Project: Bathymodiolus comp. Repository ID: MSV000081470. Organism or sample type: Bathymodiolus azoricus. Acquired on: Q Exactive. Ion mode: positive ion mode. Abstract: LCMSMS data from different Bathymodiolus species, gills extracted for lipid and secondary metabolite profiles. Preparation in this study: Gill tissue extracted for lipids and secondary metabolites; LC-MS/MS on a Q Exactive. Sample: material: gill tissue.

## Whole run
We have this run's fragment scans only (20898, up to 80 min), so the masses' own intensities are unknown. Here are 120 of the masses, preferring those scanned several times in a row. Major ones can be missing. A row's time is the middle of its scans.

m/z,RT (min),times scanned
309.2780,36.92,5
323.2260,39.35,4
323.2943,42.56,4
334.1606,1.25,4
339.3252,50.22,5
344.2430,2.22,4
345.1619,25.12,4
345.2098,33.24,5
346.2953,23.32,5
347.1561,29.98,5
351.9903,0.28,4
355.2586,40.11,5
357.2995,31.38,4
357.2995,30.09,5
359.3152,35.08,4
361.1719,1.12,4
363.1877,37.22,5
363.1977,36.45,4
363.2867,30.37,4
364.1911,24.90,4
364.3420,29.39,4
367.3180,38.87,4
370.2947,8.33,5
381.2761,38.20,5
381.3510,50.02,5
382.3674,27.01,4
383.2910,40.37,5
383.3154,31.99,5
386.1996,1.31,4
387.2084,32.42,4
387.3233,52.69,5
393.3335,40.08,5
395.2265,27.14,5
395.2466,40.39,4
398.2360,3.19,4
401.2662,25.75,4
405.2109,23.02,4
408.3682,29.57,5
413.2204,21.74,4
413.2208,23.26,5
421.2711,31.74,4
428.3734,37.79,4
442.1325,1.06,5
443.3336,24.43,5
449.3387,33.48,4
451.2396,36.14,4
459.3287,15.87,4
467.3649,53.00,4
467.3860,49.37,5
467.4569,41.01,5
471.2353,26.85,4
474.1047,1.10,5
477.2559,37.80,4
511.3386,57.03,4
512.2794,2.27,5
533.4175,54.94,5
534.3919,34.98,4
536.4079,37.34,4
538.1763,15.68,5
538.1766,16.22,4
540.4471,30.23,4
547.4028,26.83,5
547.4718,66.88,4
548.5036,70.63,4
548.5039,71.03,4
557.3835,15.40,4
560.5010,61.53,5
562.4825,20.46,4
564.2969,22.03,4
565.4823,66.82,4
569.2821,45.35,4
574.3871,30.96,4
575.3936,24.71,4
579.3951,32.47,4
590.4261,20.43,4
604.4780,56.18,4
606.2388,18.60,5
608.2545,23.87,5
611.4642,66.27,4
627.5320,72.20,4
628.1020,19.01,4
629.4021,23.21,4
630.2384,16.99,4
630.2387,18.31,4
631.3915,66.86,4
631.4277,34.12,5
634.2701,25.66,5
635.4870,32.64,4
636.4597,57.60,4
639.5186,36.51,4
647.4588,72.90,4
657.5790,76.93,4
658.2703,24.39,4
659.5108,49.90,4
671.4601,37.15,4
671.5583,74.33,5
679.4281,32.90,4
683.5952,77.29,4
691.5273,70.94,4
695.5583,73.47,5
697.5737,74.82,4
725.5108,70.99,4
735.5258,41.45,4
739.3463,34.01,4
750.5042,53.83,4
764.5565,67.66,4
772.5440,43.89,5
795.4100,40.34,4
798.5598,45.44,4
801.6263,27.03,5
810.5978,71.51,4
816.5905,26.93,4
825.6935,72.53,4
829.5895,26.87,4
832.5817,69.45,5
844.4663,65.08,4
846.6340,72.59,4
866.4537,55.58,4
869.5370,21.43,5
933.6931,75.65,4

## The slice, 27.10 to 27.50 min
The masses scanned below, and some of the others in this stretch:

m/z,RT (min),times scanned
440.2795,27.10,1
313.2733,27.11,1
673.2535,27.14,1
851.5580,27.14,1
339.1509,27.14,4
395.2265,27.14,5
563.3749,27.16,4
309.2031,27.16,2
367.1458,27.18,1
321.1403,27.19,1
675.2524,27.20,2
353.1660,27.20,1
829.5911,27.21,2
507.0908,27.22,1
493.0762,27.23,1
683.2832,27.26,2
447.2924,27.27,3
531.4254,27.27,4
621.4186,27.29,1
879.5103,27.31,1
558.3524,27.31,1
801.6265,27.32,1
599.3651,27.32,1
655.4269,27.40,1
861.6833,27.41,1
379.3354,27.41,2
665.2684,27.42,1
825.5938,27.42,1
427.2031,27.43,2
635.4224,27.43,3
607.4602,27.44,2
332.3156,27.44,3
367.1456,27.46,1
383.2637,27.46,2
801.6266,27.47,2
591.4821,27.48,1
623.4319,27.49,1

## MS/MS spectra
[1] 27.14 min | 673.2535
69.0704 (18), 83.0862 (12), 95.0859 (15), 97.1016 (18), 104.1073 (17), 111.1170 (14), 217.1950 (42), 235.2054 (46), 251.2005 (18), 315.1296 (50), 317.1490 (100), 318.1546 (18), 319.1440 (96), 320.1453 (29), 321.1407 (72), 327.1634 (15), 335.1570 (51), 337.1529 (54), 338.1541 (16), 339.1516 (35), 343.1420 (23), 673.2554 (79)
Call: Fragments with one fitting formula: 111.1170 C8H15+, 104.1073 C5H14NO+, 97.1016 C7H13+, 95.0859 C7H11+, 83.0862 C6H11+, 69.0704 C5H9+. Commonly read as 104.1073 (choline), though other structures fit.

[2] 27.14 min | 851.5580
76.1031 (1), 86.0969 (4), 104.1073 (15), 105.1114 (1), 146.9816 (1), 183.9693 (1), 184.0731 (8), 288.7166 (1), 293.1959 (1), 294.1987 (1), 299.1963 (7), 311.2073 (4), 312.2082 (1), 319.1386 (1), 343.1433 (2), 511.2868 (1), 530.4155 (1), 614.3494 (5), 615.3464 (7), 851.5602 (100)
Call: Fragments with one fitting formula: 104.1073 C5H14NO+, 86.0969 C5H12N+. Commonly read as 104.1073 (choline), though other structures fit.

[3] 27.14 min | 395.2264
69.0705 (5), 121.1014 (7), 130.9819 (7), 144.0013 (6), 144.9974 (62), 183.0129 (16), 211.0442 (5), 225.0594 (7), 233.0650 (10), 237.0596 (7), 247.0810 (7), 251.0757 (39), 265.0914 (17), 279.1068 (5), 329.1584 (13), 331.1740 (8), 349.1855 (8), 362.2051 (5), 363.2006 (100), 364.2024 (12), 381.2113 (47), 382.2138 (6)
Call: Precursor loses CH4O to 363.2006. Fragments with one fitting formula: 121.1014 C9H13+.

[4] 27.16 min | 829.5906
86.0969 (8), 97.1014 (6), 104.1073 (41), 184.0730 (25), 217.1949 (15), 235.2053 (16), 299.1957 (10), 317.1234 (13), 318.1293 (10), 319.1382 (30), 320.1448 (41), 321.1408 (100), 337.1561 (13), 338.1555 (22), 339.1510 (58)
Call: Fragments with one fitting formula: 104.1073 C5H14NO+, 97.1014 C7H13+, 86.0969 C5H12N+. Commonly read as 104.1073 (choline), though other structures fit.

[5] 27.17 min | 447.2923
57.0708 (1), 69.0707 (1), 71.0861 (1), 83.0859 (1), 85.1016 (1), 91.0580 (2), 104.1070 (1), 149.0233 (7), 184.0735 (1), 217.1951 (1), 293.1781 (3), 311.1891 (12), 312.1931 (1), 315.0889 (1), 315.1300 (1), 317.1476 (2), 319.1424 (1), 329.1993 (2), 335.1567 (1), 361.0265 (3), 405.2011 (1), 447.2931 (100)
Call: The ion is C21H44NaO8+. Another ion of the same compound would help confirm this.

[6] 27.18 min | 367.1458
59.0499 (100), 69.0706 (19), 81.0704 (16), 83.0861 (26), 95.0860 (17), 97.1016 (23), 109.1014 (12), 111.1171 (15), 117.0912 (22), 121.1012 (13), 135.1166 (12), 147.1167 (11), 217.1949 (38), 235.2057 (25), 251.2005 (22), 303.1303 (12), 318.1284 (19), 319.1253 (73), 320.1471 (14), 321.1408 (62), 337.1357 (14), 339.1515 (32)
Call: Precursor loses CO to 339.1515, CH2O to 337.1357, CH2O2 to 321.1408, CH2O2 + H2O to 303.1303. Fragments with one fitting formula: 147.1167 C11H15+, 135.1166 C10H15+, 121.1012 C9H13+, 117.0912 C6H13O2+, 111.1171 C8H15+, 109.1014 C8H13+, 97.1016 C7H13+, 95.0860 C7H11+, 83.0861 C6H11+, 81.0704 C6H9+, 69.0706 C5H9+, 59.0499 C3H7O+. Candidate ion formulas, none certain: C23H24ClO2+ 0.18.

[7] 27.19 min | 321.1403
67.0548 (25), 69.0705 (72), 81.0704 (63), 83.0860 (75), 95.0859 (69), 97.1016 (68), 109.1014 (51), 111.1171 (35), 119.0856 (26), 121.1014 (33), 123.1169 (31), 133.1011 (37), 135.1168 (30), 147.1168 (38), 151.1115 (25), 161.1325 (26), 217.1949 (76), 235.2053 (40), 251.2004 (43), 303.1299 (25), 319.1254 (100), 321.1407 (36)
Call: Precursor loses H2O to 303.1299. Fragments with one fitting formula: 135.1168 C10H15+, 133.1011 C10H13+, 123.1169 C9H15+, 121.1014 C9H13+, 119.0856 C9H11+, 111.1171 C8H15+, 109.1014 C8H13+, 97.1016 C7H13+, 95.0859 C7H11+, 83.0860 C6H11+, 81.0704 C6H9+, 69.0705 C5H9+, 67.0548 C5H7+.

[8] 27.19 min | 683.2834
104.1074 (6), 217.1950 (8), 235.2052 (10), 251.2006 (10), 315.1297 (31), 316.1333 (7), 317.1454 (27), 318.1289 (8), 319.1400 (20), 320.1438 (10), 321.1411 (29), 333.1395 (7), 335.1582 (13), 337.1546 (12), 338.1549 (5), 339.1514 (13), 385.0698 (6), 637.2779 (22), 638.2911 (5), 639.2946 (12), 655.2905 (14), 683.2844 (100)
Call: Precursor loses CO to 655.2905, CO2 to 639.2946. Fragments with one fitting formula: 104.1074 C5H14NO+. Commonly read as 104.1074 (choline), though other structures fit.

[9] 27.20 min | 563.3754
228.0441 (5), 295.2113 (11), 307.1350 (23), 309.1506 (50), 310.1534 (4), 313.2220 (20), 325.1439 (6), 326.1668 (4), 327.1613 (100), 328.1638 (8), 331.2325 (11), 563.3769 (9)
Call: Ion formula probably C27H56NaO10+. Another ion of the same compound would help confirm this.

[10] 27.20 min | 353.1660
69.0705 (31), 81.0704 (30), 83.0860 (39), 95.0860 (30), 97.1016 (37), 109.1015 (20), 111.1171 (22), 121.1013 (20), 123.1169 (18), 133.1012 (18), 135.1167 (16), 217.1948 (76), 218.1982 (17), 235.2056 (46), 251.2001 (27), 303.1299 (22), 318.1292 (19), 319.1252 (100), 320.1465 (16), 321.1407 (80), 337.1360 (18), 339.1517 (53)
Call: Precursor loses CH4O to 321.1407, H2O + NH3 to 318.1292. Fragments with one fitting formula: 135.1167 C10H15+, 133.1012 C10H13+, 123.1169 C9H15+, 121.1013 C9H13+, 111.1171 C8H15+, 109.1015 C8H13+, 97.1016 C7H13+, 95.0860 C7H11+, 83.0860 C6H11+, 81.0704 C6H9+, 69.0705 C5H9+. Candidate ion formulas, none certain: C22H26O2P+ 0.34; C23H26ClO+ 0.21.

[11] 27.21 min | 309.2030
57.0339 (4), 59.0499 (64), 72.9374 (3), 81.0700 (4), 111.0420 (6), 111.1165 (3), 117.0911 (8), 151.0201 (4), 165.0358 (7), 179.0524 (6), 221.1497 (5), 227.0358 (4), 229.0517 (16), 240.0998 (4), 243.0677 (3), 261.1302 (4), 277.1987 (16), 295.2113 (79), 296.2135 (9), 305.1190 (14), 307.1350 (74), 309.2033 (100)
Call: Ion formula probably C16H30NaO4+. This spectrum alone may not be enough to confirm it. Much of the strong signal is not assigned to this ion.

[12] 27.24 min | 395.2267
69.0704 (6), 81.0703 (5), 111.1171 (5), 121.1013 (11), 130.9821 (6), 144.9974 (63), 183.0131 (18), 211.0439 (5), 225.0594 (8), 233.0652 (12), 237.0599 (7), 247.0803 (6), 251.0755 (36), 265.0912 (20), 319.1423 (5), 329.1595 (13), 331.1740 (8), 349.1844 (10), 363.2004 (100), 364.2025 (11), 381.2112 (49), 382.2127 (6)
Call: Fragments with one fitting formula: 121.1013 C9H13+, 111.1171 C8H15+, 81.0703 C6H9+, 69.0704 C5H9+.

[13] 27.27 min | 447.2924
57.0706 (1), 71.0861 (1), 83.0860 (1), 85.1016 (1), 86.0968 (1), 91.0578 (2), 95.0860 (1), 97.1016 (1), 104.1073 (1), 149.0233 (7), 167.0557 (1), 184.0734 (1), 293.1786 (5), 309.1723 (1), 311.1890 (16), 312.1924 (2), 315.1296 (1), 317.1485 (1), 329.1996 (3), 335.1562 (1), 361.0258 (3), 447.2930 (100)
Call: The ion is C21H44NaO8+. Another ion of the same compound would help confirm this.

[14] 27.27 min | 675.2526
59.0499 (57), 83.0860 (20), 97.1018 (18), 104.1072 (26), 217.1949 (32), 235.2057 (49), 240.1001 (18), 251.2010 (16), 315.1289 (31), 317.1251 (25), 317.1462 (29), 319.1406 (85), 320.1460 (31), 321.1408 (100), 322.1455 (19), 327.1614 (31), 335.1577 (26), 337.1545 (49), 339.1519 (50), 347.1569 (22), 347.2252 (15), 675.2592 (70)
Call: Fragments with one fitting formula: 104.1072 C5H14NO+, 97.1018 C7H13+, 83.0860 C6H11+, 59.0499 C3H7O+. Commonly read as 104.1072 (choline), though other structures fit.

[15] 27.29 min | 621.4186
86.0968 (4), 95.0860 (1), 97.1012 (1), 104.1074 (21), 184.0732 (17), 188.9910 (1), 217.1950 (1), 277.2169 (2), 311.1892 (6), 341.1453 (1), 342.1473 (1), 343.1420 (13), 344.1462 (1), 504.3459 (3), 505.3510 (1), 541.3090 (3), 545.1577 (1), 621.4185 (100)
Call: Fragments with one fitting formula: 104.1074 C5H14NO+, 95.0860 C7H11+, 86.0968 C5H12N+. Commonly read as 104.1074 (choline), though other structures fit.

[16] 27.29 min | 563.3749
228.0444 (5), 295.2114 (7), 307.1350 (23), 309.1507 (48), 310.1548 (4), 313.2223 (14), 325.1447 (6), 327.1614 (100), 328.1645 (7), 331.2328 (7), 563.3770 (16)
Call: Ion formula probably C27H56NaO10+. Another ion of the same compound would help confirm this.

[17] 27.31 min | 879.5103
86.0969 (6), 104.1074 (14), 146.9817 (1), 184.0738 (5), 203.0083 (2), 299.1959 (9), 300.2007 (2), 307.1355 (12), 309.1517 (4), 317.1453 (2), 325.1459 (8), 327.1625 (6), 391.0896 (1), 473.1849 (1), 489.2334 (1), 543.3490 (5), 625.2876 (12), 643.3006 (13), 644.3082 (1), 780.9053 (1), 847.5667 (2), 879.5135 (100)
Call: Fragments with one fitting formula: 104.1074 C5H14NO+, 86.0969 C5H12N+. Commonly read as 104.1074 (choline), though other structures fit.

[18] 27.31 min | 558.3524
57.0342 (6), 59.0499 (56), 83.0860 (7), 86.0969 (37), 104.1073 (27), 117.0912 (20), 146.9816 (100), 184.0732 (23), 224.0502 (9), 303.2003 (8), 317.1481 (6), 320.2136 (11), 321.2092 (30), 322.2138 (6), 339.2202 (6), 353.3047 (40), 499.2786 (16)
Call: Probably LPC 19:1, C27H54NO7P, as [M+Na]+. Estimated probability 0.75.
Peak assignments: 57.0342 = C3H5O+ | 59.0499 = C3H7O+ | 83.0860 = C6H11+ | 86.0969 = C5H12N+ | 104.1073 = C5H14NO+ | 117.0912 = C6H13O2+ | 146.9816 = C2H5NaO4P+

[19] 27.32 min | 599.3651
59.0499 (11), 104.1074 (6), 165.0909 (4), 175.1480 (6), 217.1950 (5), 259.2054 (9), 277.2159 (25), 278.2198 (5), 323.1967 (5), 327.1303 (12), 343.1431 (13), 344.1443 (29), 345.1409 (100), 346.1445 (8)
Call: Fragments with one fitting formula: 104.1074 C5H14NO+, 59.0499 C3H7O+.

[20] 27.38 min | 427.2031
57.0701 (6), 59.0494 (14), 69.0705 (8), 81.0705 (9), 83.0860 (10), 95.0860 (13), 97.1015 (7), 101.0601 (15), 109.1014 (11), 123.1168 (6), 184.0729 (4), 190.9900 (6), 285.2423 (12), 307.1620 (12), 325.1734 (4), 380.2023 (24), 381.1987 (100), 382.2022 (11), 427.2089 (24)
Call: Precursor loses CH2O2 to 381.1987. Fragments with one fitting formula: 123.1168 C9H15+, 109.1014 C8H13+, 101.0601 C5H9O2+, 97.1015 C7H13+, 95.0860 C7H11+, 83.0860 C6H11+, 81.0705 C6H9+, 69.0705 C5H9+, 59.0494 C3H7O+, 57.0701 C4H9+.

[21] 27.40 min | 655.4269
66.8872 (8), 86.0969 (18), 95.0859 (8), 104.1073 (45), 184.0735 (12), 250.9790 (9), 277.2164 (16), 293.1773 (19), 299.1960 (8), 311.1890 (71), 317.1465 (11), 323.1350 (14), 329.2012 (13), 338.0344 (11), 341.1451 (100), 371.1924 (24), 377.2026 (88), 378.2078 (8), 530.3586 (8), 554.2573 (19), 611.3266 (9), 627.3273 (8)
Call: Fragments with one fitting formula: 104.1073 C5H14NO+, 95.0859 C7H11+, 86.0969 C5H12N+. Commonly read as 104.1073 (choline), though other structures fit. Candidate ion formulas, none certain: C33H59N4O9+ 0.12.

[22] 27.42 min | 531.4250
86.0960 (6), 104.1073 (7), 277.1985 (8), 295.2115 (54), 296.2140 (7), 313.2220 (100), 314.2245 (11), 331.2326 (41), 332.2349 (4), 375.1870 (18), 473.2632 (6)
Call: Fragments with one fitting formula: 104.1073 C5H14NO+, 86.0960 C5H12N+.

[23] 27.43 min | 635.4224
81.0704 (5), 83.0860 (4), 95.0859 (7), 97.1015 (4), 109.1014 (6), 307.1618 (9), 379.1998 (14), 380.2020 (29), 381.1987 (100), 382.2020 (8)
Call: Fragments with one fitting formula: 109.1014 C8H13+, 95.0859 C7H11+.

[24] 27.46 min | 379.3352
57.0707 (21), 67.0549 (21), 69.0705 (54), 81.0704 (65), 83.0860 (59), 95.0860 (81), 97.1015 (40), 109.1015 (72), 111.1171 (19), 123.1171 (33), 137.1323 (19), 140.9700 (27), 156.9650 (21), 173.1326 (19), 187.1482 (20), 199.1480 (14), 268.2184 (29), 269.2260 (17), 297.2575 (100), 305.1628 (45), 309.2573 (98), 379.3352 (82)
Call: Ion formula probably C28H43+. Estimated probability 0.62.
Peak assignments: 57.0707 = C4H9+ | 67.0549 = C5H7+ | 69.0705 = C5H9+ | 81.0704 = C6H9+ | 83.0860 = C6H11+ | 95.0860 = C7H11+ | 97.1015 = C7H13+ | 109.1015 = C8H13+ | 111.1171 = C8H15+ | 123.1171 = C9H15+ | 137.1323 = C10H17+ | 173.1326 = C13H17+ | 187.1482 = C14H19+ | 199.1480 = C15H19+ | 268.2184 = C20H28+• | 269.2260 = C20H29+ | 297.2575 = C22H33+ | 309.2573 = C23H33+ | 379.3352 = C28H43+ (precursor)

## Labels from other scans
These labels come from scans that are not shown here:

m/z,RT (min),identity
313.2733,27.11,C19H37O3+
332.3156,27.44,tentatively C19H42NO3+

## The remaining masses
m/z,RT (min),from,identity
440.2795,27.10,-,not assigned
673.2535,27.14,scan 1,not assigned
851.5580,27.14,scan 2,not assigned
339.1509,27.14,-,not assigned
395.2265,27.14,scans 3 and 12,not assigned
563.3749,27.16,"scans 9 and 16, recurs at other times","tentatively C27H56NaO10+ (perhaps background, or a peak's tail)"
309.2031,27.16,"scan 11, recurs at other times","tentatively C16H30NaO4+ (the spectrum may be mixed) (perhaps background, or a peak's tail)"
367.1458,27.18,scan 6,not assigned
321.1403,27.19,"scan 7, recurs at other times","not assigned (perhaps background, or a peak's tail)"
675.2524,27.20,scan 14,not assigned
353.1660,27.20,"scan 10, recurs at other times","not assigned (perhaps background, or a peak's tail)"
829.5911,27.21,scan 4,not assigned
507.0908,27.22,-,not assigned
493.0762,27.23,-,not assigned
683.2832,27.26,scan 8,not assigned
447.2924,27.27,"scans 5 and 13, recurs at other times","probably C21H44NaO8+ (perhaps background, or a peak's tail)"
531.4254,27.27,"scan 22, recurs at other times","not assigned (perhaps background, or a peak's tail)"
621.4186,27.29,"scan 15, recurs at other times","not assigned (perhaps background, or a peak's tail)"
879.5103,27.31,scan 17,not assigned
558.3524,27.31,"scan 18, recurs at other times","likely LPC 19:1, C27H54NO7P [M+Na]+ (perhaps background, or a peak's tail)"
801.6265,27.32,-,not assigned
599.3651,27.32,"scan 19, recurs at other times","not assigned (perhaps background, or a peak's tail)"
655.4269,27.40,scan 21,not assigned
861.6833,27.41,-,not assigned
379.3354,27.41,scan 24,tentatively C28H43+
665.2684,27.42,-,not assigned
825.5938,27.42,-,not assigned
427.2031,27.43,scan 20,not assigned
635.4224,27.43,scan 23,not assigned
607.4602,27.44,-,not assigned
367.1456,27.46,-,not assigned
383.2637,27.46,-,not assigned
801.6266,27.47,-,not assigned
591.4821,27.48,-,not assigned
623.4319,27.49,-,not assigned